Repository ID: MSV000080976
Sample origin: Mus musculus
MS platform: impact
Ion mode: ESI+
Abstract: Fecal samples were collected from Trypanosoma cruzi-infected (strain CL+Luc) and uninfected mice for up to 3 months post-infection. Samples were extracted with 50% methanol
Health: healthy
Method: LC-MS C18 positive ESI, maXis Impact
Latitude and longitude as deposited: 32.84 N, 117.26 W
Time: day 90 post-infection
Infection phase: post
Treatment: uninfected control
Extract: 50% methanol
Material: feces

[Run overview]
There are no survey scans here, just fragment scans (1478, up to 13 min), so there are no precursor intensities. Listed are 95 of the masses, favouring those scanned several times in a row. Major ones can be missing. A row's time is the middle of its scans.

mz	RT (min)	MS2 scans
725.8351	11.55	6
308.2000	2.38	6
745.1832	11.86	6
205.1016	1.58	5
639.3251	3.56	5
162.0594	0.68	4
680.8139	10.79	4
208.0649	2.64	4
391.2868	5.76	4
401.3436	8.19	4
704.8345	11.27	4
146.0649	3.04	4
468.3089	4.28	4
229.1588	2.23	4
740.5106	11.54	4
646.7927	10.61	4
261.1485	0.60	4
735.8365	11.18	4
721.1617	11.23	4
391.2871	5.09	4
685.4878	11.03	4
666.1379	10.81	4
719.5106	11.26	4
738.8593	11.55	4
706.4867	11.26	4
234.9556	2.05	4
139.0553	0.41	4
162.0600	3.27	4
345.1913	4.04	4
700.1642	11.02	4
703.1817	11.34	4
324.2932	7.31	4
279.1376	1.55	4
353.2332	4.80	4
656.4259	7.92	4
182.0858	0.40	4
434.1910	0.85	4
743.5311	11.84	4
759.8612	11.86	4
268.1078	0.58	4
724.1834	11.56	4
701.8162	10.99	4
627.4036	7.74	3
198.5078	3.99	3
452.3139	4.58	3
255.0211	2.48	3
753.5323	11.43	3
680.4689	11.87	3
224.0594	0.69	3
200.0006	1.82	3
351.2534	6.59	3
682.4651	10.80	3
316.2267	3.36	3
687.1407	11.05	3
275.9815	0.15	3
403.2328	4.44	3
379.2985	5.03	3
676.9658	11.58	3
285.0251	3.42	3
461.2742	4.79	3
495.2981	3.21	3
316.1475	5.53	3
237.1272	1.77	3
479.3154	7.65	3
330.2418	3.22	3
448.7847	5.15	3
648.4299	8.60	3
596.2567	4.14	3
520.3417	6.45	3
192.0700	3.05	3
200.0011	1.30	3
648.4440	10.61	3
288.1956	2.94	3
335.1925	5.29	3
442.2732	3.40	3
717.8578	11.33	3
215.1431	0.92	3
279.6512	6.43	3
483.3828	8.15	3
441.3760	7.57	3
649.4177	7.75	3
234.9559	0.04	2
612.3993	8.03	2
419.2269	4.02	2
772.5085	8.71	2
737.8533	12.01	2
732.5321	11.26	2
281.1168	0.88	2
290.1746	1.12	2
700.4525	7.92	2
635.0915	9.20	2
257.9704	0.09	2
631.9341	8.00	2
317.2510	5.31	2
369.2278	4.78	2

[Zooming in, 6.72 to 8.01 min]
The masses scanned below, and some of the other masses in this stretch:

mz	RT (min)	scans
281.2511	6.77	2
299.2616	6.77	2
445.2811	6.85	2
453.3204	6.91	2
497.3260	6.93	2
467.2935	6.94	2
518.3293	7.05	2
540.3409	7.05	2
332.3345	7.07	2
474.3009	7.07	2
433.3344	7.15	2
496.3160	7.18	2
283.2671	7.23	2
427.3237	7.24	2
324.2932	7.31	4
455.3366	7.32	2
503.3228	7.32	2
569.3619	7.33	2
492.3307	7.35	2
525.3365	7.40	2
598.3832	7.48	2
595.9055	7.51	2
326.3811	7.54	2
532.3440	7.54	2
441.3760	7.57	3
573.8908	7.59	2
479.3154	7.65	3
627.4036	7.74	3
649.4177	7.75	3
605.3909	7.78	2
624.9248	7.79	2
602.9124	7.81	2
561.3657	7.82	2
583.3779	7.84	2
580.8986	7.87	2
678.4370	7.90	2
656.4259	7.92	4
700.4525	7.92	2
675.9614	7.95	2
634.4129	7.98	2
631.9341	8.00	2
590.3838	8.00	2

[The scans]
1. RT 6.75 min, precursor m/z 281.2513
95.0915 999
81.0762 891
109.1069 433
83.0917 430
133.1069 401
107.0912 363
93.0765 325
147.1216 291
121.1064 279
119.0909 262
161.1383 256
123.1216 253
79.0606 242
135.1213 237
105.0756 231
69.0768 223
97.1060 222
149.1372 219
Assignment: Ion formula C18H33O2+; adduct and structure open. Some main peaks are unassigned, so the spectrum may be mixed.

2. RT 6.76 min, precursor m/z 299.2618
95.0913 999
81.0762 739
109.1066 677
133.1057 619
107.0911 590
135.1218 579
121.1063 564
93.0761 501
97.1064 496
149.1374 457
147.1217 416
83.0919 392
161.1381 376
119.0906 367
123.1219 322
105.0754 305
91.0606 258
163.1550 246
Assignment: Ion formula C18H35O3+; adduct and structure open. This ion alone may not settle the call. Some main peaks are unassigned, so the spectrum may be mixed.

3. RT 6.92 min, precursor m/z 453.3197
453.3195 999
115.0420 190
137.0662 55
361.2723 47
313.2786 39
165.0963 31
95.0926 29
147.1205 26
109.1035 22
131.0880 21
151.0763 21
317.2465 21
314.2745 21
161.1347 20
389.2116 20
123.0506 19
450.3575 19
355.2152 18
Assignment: Ion formula C24H46NaO6+; adduct and structure open. This scan alone may not settle the call.

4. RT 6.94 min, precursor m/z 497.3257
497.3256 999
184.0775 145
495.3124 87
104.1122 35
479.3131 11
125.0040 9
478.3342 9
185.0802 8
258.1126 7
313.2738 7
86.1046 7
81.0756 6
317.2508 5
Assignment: Tentative composition C29H46NaO5+. This scan alone may not settle the call.

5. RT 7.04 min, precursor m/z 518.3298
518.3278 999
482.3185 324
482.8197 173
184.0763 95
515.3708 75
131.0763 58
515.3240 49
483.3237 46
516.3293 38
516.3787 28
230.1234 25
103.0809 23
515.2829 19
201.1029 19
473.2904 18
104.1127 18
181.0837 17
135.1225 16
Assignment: Tentative composition C26H49NO7P+. This scan alone may not settle the call.

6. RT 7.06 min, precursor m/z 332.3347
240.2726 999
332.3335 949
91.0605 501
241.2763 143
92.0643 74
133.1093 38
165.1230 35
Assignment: Ion formula C23H42N+; adduct and structure open. This scan alone may not settle the call. Some main peaks are unassigned, so the spectrum may be mixed.

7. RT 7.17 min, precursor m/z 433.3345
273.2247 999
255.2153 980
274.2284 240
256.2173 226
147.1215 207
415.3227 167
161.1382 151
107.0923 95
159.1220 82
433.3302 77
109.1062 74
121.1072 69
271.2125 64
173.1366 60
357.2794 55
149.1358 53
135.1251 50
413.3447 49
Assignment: Tentative composition C27H45O4+. This scan alone may not settle the call.

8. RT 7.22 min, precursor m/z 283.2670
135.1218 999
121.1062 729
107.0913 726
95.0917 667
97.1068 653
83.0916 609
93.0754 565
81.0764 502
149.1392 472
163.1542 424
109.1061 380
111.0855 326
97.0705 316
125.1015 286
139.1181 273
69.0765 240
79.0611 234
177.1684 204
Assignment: Unassigned.

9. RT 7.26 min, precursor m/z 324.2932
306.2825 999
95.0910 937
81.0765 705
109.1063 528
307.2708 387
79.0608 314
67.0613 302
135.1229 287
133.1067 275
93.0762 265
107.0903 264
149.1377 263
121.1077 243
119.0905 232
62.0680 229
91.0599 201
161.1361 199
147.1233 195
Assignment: Tentative composition C20H38NO2+. This scan alone may not settle the call. Some main peaks are unassigned, so the spectrum may be mixed.

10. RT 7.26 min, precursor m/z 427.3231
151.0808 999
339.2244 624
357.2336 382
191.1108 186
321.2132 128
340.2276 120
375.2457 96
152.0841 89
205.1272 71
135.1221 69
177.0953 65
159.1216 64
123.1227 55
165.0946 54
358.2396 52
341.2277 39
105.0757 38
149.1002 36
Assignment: Tentative composition C28H43O3+. Some main peaks are unassigned, so the spectrum may be mixed.

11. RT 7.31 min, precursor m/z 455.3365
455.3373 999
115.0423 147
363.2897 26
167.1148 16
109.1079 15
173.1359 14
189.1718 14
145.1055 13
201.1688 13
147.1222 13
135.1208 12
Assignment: Ion formula C24H48NaO6+; adduct and structure open. This scan alone may not settle the call.

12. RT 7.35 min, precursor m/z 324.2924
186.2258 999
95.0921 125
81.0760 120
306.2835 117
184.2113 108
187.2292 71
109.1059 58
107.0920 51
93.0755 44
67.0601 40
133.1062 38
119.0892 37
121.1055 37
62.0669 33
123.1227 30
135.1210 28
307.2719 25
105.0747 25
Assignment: Ion formula C20H38NO2+; adduct and structure open. Some main peaks are unassigned, so the spectrum may be mixed.

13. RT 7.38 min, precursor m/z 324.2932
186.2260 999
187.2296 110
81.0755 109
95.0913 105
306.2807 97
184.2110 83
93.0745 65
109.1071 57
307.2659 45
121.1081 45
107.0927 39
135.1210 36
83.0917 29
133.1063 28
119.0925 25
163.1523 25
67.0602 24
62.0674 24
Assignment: Ion formula C20H38NO2+; adduct and structure open. Some main peaks are unassigned, so the spectrum may be mixed.

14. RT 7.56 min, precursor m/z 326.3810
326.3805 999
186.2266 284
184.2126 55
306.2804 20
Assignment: Tentatively Didecyl-dimethylammonium, CCCCCCCCCC[N+](C)(C)CCCCCCCCCC or a related isomer (C22H48N, [M]+).

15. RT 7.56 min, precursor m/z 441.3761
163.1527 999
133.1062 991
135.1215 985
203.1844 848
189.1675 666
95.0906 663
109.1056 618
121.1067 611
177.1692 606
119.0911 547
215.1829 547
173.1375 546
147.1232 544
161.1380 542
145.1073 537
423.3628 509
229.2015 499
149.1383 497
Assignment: Ion formula C30H49O2+; adduct and structure open. This scan alone may not settle the call. Some main peaks are unassigned, so the spectrum may be mixed.

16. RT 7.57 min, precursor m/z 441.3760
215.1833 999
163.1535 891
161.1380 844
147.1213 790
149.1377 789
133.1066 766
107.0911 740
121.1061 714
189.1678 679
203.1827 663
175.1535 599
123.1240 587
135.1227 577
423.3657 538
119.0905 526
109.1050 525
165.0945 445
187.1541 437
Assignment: Ion formula C30H49O2+; adduct and structure open. This scan alone may not settle the call. Some main peaks are unassigned, so the spectrum may be mixed.

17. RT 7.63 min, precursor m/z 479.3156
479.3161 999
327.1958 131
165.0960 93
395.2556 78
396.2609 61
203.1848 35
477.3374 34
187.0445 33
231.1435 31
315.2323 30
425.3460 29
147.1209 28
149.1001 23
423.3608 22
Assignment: Tentative composition C29H44NaO4+. This scan alone may not settle the call.

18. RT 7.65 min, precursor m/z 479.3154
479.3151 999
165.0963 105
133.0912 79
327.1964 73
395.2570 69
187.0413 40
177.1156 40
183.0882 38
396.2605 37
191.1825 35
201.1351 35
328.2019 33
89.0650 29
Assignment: Ion C29H44NaO4+, likely [M+Na]+ of C29H44O4; structure open.

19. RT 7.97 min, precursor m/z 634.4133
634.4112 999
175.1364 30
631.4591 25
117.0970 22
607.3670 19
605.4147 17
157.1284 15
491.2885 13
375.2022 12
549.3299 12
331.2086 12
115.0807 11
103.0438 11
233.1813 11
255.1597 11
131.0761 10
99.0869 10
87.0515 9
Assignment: Unknown.

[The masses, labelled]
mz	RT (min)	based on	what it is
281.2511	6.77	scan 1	probably C18H33O2+ (the spectrum may be mixed)
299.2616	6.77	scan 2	probably C18H35O3+ (the spectrum may be mixed)
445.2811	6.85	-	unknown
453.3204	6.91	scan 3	probably C24H46NaO6+
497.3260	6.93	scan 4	tentatively C29H46NaO5+
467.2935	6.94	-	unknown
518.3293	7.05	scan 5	tentatively C26H49NO7P+, in a PEG-type series, so probably a contaminant
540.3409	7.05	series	likely an ethoxylated polymer, in a series 44.026 Da apart in neutral mass
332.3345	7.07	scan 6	probably C23H42N+ (the spectrum may be mixed)
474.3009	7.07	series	likely an ethoxylated polymer, in a series 44.026 Da apart in neutral mass
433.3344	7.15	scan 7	tentatively C27H45O4+
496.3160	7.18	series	likely an ethoxylated polymer, in a series 44.026 Da apart in neutral mass
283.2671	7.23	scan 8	unknown
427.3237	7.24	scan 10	tentatively C28H43O3+ (the spectrum may be mixed)
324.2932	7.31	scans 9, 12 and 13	tentatively C20H38NO2+ (the spectrum may be mixed)
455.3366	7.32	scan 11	probably C24H48NaO6+
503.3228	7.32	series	likely an ethoxylated polymer, in a series 44.026 Da apart in neutral mass
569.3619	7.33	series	likely an ethoxylated polymer, in a series 44.026 Da apart in neutral mass
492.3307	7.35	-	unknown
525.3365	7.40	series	likely an ethoxylated polymer, in a series 44.026 Da apart in neutral mass
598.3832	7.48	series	likely an ethoxylated polymer, in a series 44.026 Da apart in neutral mass
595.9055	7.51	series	likely an ethoxylated polymer, in a series 44.026 Da apart in neutral mass
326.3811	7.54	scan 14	tentatively Didecyl-dimethylammonium or an isomer, C22H48N [M]+, usually a lab contaminant
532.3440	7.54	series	likely an ethoxylated polymer, in a series 44.026 Da apart in neutral mass
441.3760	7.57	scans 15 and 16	probably C30H49O2+ (the spectrum may be mixed)
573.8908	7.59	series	likely an ethoxylated polymer, in a series 44.026 Da apart in neutral mass
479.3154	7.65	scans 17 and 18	probably C29H44O4 [M+Na]+
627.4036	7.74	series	likely an ethoxylated polymer, in a series 44.026 Da apart in neutral mass
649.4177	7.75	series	likely an ethoxylated polymer, in a series 44.026 Da apart in neutral mass
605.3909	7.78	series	likely an ethoxylated polymer, in a series 44.026 Da apart in neutral mass
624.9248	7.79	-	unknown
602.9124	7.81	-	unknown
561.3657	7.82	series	likely an ethoxylated polymer, in a series 44.026 Da apart in neutral mass
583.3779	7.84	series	likely an ethoxylated polymer, in a series 44.026 Da apart in neutral mass
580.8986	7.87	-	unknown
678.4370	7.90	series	likely an ethoxylated polymer, in a series 44.026 Da apart in neutral mass
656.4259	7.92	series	likely an ethoxylated polymer, in a series 44.026 Da apart in neutral mass
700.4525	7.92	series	likely an ethoxylated polymer, in a series 44.026 Da apart in neutral mass
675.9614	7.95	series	likely an ethoxylated polymer, in a series 44.026 Da apart in neutral mass
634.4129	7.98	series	likely an ethoxylated polymer, in a series 44.026 Da apart in neutral mass
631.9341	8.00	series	likely an ethoxylated polymer, in a series 44.026 Da apart in neutral mass
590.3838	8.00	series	likely an ethoxylated polymer, in a series 44.026 Da apart in neutral mass